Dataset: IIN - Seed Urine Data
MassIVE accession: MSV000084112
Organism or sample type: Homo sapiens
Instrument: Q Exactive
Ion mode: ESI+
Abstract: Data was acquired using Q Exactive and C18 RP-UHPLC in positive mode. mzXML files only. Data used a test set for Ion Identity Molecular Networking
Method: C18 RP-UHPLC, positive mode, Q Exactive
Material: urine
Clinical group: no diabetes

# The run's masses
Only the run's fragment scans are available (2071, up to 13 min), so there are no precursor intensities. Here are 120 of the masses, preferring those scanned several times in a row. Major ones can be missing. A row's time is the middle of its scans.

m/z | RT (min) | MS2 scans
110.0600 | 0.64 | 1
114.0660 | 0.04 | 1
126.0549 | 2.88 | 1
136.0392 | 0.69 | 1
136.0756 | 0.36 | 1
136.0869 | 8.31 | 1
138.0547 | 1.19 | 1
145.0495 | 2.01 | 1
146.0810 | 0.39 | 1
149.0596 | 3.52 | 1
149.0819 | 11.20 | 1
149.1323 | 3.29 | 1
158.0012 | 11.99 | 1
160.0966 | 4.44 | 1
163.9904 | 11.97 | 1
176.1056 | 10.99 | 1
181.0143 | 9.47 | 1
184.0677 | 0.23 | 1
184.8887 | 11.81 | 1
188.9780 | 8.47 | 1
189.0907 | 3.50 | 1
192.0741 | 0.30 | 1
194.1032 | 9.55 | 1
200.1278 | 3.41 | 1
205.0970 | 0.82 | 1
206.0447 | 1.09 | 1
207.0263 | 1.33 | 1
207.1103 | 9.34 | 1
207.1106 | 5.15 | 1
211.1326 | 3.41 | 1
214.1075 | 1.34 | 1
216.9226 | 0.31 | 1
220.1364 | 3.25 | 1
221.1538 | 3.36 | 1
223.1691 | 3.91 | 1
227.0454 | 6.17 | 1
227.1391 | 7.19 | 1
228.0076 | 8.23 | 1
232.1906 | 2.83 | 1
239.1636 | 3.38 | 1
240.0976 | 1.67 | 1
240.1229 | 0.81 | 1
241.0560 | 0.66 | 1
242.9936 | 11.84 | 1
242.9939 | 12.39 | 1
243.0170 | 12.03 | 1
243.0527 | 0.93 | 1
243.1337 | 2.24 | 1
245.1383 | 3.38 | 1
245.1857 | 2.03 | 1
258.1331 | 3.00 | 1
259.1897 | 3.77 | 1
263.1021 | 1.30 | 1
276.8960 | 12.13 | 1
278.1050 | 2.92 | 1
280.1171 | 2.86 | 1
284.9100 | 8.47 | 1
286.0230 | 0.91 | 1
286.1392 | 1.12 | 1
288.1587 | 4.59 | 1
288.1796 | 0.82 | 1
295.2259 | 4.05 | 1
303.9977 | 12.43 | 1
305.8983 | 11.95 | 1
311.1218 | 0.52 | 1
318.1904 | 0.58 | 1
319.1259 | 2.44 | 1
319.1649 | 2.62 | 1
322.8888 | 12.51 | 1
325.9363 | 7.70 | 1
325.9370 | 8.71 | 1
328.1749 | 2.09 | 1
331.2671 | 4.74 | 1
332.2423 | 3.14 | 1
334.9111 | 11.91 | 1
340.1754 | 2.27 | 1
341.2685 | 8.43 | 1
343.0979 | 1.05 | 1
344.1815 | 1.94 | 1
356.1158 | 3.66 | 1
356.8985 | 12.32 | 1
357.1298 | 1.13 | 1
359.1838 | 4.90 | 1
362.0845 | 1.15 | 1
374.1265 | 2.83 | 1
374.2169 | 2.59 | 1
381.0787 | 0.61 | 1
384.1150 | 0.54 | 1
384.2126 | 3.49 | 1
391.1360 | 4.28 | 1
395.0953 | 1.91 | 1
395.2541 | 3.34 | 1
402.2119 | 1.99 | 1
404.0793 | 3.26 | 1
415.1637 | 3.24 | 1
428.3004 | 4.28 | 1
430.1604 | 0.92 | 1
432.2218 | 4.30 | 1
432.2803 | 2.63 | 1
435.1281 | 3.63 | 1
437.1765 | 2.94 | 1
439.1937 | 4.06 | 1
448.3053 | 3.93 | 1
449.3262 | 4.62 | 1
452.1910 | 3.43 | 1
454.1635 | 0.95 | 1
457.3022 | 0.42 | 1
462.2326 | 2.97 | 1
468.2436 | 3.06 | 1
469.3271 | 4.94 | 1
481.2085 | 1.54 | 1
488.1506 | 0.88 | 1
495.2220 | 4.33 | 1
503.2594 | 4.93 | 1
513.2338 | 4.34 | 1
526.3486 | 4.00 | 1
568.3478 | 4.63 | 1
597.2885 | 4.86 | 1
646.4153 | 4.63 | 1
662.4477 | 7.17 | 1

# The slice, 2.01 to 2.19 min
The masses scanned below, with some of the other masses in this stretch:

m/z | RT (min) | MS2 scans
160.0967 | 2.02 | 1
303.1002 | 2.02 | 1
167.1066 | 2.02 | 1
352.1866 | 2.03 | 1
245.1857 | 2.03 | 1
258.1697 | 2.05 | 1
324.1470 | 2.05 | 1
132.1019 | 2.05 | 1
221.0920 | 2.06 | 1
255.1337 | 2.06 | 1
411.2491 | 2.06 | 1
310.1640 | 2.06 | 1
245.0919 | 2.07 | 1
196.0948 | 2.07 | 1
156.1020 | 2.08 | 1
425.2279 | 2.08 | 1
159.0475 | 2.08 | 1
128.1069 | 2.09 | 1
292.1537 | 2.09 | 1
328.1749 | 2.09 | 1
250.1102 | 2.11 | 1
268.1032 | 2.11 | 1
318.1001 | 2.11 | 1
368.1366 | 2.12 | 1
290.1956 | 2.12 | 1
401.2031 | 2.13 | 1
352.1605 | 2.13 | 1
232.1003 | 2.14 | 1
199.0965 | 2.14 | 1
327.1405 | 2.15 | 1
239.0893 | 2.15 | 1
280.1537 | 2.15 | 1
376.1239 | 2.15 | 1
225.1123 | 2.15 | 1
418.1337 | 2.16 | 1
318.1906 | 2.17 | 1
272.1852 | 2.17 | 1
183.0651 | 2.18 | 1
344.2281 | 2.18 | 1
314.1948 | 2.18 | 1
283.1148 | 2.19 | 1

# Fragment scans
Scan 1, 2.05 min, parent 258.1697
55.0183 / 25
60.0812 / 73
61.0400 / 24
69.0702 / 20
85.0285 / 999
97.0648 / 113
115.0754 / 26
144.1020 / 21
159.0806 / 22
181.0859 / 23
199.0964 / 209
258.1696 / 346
Fragments are those of a acylcarnitine. Mass fits CAR 6:1, C13H23NO4, as [M+H]+.
Assigned peaks:
60.0812: C3H10N+
85.0285: C4H5O2+
97.0648: C6H9O+
199.0964: C10H15O4+
258.1696: C13H24NO4+ (precursor)

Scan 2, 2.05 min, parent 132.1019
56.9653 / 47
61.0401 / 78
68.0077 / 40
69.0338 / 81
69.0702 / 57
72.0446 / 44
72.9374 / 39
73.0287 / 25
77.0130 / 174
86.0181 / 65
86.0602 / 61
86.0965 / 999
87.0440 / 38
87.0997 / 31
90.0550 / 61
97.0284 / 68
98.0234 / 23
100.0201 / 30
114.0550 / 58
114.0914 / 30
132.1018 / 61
Likely formula C6H13NO2 ([M+H]+, ion C6H14NO2+). Likely class: Carboxylic acids and derivatives.
Assigned peaks:
69.0338: C4H5O+
69.0702: C5H9+
72.0446: C3H6NO+
86.0602: C4H8NO+
86.0965: C5H12N+
90.0550: C3H8NO2+
132.1018: C6H14NO2+ (precursor)

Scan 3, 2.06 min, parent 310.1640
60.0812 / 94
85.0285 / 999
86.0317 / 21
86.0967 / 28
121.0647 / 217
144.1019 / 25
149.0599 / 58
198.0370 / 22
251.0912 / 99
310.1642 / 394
Composition C16H24NO5+; not identified further.
Assigned peaks:
60.0812: C3H10N+
85.0285: C4H5O2+
121.0647: C8H9O+
149.0599: C9H9O2+
251.0912: C13H15O5+
310.1642: C16H24NO5+ (precursor)

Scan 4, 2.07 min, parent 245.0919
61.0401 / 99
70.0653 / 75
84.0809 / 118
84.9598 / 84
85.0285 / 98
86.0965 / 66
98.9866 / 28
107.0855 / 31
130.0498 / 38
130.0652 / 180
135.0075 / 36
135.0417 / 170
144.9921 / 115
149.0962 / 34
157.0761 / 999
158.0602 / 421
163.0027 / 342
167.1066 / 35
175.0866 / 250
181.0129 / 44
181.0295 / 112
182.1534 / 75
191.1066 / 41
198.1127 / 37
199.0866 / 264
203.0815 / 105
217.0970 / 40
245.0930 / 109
Composition C13H13N2O3+; not identified further.
Assigned peaks:
70.0653: C4H8N+
85.0285: C4H5O2+
130.0652: C9H8N+
157.0761: C10H9N2+
158.0602: C10H8NO+
175.0866: C10H11N2O+
199.0866: C12H11N2O+
203.0815: C11H11N2O2+
217.0970: C12H13N2O2+
245.0930: C13H13N2O3+ (precursor)

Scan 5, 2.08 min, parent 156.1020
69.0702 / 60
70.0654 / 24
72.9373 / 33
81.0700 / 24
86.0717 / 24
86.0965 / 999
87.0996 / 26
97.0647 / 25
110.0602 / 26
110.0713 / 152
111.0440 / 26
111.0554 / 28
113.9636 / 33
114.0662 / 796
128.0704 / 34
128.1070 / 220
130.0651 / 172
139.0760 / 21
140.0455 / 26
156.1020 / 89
Composition C8H14NO2+; not identified further.
Assigned peaks:
69.0702: C5H9+
86.0965: C5H12N+
128.1070: C7H14NO+
156.1020: C8H14NO2+ (precursor)
Structure candidates, most likely first:
N-Acetyl-allo-isoleucine, CCC(C)C(NC(C)=O)C(=O)O as [M+H-H2O]+ 12%
4-butyl-2-methyl-4H-1,3-oxazol-5-one, CCCCC1N=C(C)OC1=O as [M+H]+ 7%
N-acetyl-l-leucine, CC(=O)NC(CC(C)C)C(=O)O as [M+H-H2O]+ 6%
4-[(2S)-butan-2-yl]-2-methyl-4H-1,3-oxazol-5-one, CCC(C)C1N=C(C)OC1=O as [M+H]+ 5%
2-methyl-4-(2-methylpropyl)-4H-1,3-oxazol-5-one, CC1=NC(CC(C)C)C(=O)O1 as [M+H]+ 4%
other 66%

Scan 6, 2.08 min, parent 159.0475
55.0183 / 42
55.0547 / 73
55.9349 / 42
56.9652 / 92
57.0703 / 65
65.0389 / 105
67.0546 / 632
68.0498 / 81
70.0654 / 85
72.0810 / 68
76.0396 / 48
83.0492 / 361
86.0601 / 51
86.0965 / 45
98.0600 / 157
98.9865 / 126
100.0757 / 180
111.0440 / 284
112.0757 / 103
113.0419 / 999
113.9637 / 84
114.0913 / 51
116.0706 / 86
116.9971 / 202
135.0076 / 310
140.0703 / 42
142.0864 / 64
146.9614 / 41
Ion formula probably C7H11O2S+.
Assigned peaks:
55.0183: C3H3O+
55.0547: C4H7+
57.0703: C4H9+
65.0389: C5H5+
67.0546: C5H7+
83.0492: C5H7O+
111.0440: C6H7O2+
113.0419: C6H9S+

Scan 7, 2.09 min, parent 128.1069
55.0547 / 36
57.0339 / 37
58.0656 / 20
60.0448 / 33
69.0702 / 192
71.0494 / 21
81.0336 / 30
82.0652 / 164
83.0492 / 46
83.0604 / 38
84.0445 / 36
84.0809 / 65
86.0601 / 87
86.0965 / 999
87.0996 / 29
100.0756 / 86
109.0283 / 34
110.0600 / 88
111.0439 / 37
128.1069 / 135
Composition C7H14NO+; not identified further.
Assigned peaks:
69.0702: C5H9+
82.0652: C5H8N+
83.0492: C5H7O+
84.0809: C5H10N+
86.0601: C4H8NO+
86.0965: C5H12N+
100.0756: C5H10NO+
128.1069: C7H14NO+ (precursor)
Structure candidates, most likely first:
3-Amino-5-methylhexanoic acid, CC(C)CC(N)CC(=O)O as [M+H-H2O]+ 24%
4-butylazetidin-2-one, CCCCC1CC(=O)N1 as [M+H]+ 5%
3-Amino-4-methylhexanoic acid, CCC(C)C(N)CC(=O)O as [M+H-H2O]+ 4%
4-(2-methylpropyl)azetidin-2-one, CC(C)CC1CC(=O)N1 as [M+H]+ 3%
other 64%

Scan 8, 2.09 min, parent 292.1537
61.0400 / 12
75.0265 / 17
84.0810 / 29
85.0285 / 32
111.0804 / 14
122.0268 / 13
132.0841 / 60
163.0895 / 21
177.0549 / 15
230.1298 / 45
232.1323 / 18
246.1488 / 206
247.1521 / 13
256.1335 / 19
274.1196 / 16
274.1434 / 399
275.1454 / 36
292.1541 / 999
Likely formula C16H21NO4 ([M+H]+, ion C16H22NO4+).
Assigned peaks:
84.0810: C5H10N+
85.0285: C4H5O2+
230.1298: C15H18O2+•
232.1323: C14H18NO2+
246.1488: C15H20NO2+
256.1335: C16H18NO2+
274.1434: C16H20NO3+
292.1541: C16H22NO4+ (precursor)
Structure candidates for C16H21NO4 [M+H]+, most likely first:
O=C1CC2CC3C(=O)C4(O)N5CCCC13C4(C2)C(O)CC5 21%
O=C1C=C2C(O)(CCCN3CCC4=CCC(O)CC423)CO1 4%
other 75%

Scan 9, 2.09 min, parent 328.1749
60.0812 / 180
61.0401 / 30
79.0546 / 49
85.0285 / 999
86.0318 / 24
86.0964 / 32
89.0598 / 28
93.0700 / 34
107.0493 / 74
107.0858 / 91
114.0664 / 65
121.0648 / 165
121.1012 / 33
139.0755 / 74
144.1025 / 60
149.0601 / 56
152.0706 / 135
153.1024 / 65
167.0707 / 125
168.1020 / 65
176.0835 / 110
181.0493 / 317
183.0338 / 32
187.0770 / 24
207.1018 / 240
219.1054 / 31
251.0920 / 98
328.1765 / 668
Likely formula C16H25NO6 ([M+H]+, ion C16H26NO6+). Likely class: Fatty Acyls.
Assigned peaks:
60.0812: C3H10N+
79.0546: C6H7+
85.0285: C4H5O2+
107.0493: C7H7O+
107.0858: C8H11+
121.0648: C8H9O+
139.0755: C8H11O2+
144.1025: C7H14NO2+
149.0601: C9H9O2+
152.0706: C8H10NO2+
167.0707: C9H11O3+
168.1020: C9H14NO2+
176.0835: C11H12O2+•
181.0493: C9H9O4+
207.1018: C12H15O3+
251.0920: C13H15O5+
328.1765: C16H26NO6+ (precursor)

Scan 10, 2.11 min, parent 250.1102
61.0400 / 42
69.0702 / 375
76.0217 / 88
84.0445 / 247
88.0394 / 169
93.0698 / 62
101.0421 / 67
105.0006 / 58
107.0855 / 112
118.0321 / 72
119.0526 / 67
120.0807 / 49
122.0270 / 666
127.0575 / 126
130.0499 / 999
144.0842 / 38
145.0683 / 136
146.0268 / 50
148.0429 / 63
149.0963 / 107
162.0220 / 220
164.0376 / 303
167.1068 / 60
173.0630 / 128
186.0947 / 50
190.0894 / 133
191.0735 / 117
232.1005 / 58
Likely formula C10H19NO4S ([M+H]+, ion C10H20NO4S+). Likely class: Carboxylic acids and derivatives.
Assigned peaks:
69.0702: C5H9+
76.0217: C2H6NS+
84.0445: C4H6NO+
88.0394: C3H6NO2+
93.0698: C7H9+
101.0421: C5H9S+
105.0006: C3H5O2S+
107.0855: C8H11+
118.0321: C4H8NOS+
119.0526: C5H11OS+
120.0807: C8H10N+
122.0270: C3H8NO2S+
127.0575: C7H11S+
130.0499: C5H8NO3+
145.0683: C7H13OS+
146.0268: C5H8NO2S+
148.0429: C5H10NO2S+
149.0963: C10H13O+
162.0220: C5H8NO3S+
164.0376: C5H10NO3S+
167.1068: C10H15O2+
173.0630: C8H13O2S+
186.0947: C9H16NOS+
190.0894: C8H16NO2S+
191.0735: C8H15O3S+
232.1005: C10H18NO3S+

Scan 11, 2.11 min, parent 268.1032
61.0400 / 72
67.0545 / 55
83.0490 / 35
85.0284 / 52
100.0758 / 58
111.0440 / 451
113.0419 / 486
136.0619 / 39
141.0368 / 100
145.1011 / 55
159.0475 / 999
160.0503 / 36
Ion formula probably C10H14N5O4+. The call may need more than this one scan. Much of the strong signal is not assigned to this ion.

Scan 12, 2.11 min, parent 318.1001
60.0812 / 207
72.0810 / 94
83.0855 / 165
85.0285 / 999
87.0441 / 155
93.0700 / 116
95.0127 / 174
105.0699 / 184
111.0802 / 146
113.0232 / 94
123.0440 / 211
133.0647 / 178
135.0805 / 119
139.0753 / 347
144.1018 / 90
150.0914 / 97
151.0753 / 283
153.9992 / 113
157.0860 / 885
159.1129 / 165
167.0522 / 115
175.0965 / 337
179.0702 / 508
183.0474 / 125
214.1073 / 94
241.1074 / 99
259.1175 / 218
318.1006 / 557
Ion formula probably C13H20NO6S+.
Assigned peaks:
60.0812: C3H10N+
72.0810: C4H10N+
83.0855: C6H11+
85.0285: C4H5O2+
87.0441: C4H7O2+
93.0700: C7H9+
95.0127: C5H3O2+
105.0699: C8H9+
111.0802: C7H11O+
113.0232: C5H5O3+
123.0440: C7H7O2+
133.0647: C9H9O+
135.0805: C9H11O+
139.0753: C8H11O2+
144.1018: C7H14NO2+
150.0914: C9H12NO+
151.0753: C9H11O2+
157.0860: C8H13O3+
167.0522: C9H11OS+
175.0965: C8H15O4+
179.0702: C10H11O3+
183.0474: C9H11O2S+
214.1073: C10H16NO4+
241.1074: C12H17O5+
259.1175: C12H19O6+
318.1006: C13H20NO6S+ (precursor)

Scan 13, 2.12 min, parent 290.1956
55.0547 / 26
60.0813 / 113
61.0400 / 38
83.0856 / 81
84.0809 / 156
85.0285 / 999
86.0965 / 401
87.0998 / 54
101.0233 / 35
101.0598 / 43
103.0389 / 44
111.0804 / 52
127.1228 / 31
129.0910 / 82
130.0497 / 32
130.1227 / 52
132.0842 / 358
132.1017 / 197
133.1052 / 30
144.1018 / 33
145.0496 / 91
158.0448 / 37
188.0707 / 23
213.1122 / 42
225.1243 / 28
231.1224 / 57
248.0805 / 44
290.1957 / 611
acylcarnitine; CAR 7:0;O; C14H27NO5; [M+H]+.
Assigned peaks:
60.0813: C3H10N+
83.0856: C6H11+
84.0809: C5H10N+
85.0285: C4H5O2+
86.0965: C5H12N+
101.0598: C5H9O2+
103.0389: C4H7O3+
111.0804: C7H11O+
129.0910: C7H13O2+
130.1227: C7H16NO+
132.1017: C6H14NO2+
145.0496: C6H9O4+
213.1122: C11H17O4+
231.1224: C11H19O5+
290.1957: C14H28NO5+ (precursor)

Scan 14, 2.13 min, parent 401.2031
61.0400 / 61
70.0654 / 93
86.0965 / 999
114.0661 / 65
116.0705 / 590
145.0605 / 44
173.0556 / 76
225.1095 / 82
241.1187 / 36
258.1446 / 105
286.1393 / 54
Likely formula C17H28N4O7 ([M+H]+, ion C17H29N4O7+).
Assigned peaks:
70.0654: C4H8N+
86.0965: C5H12N+
114.0661: C4H8N3O+
116.0705: C5H10NO2+
145.0605: C5H9N2O3+
173.0556: C6H9N2O4+
258.1446: C11H20N3O4+
286.1393: C12H20N3O5+

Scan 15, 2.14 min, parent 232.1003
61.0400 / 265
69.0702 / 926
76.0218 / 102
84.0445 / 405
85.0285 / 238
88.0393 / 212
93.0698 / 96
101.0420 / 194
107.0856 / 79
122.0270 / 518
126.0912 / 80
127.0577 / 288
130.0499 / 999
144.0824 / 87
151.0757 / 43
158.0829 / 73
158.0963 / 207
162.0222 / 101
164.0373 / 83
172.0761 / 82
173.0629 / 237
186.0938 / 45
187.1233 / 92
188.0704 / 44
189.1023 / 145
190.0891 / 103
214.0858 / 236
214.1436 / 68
Comes out with scan 10, and the two masses fit one molecule, C10H19NO4S, as [M+H]+ there and [M+H-H2O]+ here. That would make the ion C10H18NO3S+.
Assigned peaks:
69.0702: C5H9+
76.0218: C2H6NS+
84.0445: C4H6NO+
85.0285: C4H5O2+
88.0393: C3H6NO2+
93.0698: C7H9+
101.0420: C5H9S+
107.0856: C8H11+
122.0270: C3H8NO2S+
126.0912: C7H12NO+
127.0577: C7H11S+
130.0499: C5H8NO3+
151.0757: C9H11O2+
162.0222: C5H8NO3S+
164.0373: C5H10NO3S+
173.0629: C8H13O2S+
186.0938: C9H16NOS+
190.0891: C8H16NO2S+

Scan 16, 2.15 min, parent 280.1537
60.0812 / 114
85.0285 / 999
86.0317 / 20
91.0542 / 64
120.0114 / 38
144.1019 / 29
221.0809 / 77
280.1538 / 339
Level 2: Phenylacetyl-carnitine | C15H22NO4 | [M]+ | C[N+](C)(C)CC(CC(=O)O)OC(=O)Cc1ccccc1 A positional isomer or stereoisomer could give the same spectrum.
Assigned peaks:
60.0812: C3H10N+ protonated trimethylamine
85.0285: C4H5O2+ acylcarnitine marker
91.0542: C7H7+ benzyl/tropylium
144.1019: C7H14NO2+
221.0809: C12H13O4+ (*CC(CC(=O)O)OC(=O)Cc1ccccc1)
280.1538: C15H22NO4+ (precursor)

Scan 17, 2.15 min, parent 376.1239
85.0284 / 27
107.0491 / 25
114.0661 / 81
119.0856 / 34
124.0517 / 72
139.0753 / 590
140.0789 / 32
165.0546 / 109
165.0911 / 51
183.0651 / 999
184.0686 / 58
Likely formula C15H18O10 ([M+NH4]+, ion C15H22NO10+).
Assigned peaks:
139.0753: C8H11O2+
165.0546: C9H9O3+
165.0911: C10H13O2+
183.0651: C9H11O4+

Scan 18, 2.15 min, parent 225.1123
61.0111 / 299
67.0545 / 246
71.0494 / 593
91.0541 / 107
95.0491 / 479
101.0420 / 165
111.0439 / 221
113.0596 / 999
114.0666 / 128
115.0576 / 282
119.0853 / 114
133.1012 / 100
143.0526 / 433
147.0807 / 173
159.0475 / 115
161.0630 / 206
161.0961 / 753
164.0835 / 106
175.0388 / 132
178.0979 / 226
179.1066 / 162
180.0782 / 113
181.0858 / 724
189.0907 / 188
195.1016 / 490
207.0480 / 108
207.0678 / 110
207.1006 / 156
Composition C12H17O4+; not identified further.
Assigned peaks:
67.0545: C5H7+
71.0494: C4H7O+
91.0541: C7H7+
95.0491: C6H7O+
111.0439: C6H7O2+
113.0596: C6H9O2+
119.0853: C9H11+
133.1012: C10H13+
147.0807: C10H11O+
161.0961: C11H13O+
164.0835: C10H12O2+•
178.0979: C11H14O2+•
179.1066: C11H15O2+
180.0782: C10H12O3+•
181.0858: C10H13O3+
189.0907: C12H13O2+
195.1016: C11H15O3+
207.1006: C12H15O3+

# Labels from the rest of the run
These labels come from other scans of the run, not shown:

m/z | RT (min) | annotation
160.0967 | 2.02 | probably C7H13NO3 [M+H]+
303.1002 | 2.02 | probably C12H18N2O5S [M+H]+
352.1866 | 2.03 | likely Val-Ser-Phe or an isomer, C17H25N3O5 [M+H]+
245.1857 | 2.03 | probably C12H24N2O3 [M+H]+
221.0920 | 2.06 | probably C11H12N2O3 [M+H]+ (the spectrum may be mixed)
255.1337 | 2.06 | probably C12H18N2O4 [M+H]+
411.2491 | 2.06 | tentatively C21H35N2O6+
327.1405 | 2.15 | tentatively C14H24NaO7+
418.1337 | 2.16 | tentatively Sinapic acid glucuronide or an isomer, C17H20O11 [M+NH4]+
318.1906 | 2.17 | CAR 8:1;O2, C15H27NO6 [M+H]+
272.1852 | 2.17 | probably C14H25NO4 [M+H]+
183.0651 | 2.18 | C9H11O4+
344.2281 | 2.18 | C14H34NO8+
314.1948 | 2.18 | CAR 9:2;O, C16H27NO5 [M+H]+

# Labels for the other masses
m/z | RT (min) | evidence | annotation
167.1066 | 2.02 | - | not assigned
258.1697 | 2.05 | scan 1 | CAR 6:1, C13H23NO4 [M+H]+
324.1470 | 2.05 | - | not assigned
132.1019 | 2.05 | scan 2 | probably C6H13NO2 [M+H]+
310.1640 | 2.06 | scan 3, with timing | probably [M+H-H2O]+ of the molecule that gives 328.1749 (C16H25NO6)
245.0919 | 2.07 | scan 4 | C13H13N2O3+
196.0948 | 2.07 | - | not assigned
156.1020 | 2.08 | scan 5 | C8H14NO2+
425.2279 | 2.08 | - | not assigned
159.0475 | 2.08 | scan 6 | tentatively C7H11O2S+
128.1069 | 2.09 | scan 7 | C7H14NO+
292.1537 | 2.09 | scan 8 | probably C16H21NO4 [M+H]+
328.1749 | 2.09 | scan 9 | probably C16H25NO6 [M+H]+
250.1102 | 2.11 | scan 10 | probably C10H19NO4S [M+H]+
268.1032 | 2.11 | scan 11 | tentatively C10H14N5O4+ (the spectrum may be mixed)
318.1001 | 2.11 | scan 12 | tentatively C13H20NO6S+
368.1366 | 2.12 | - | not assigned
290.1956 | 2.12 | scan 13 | CAR 7:0;O, C14H27NO5 [M+H]+
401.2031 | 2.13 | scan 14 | probably C17H28N4O7 [M+H]+
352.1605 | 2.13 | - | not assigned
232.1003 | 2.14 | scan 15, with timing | probably [M+H-H2O]+ of the molecule that gives 250.1102 (C10H19NO4S)
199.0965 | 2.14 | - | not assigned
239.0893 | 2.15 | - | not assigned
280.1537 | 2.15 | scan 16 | putatively Phenylacetyl-carnitine, C15H22NO4 [M]+
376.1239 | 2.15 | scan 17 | probably C15H18O10 [M+NH4]+
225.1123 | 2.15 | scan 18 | C12H17O4+
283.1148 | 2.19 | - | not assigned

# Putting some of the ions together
- At 2.09 min, 2 masses probably come from one molecule, C16H25NO6: 328.1749 [M+H]+ and 310.1640 [M+H-H2O]+.
- At 2.11 min, 2 masses probably come from one molecule, C10H19NO4S: 250.1102 [M+H]+ and 232.1003 [M+H-H2O]+.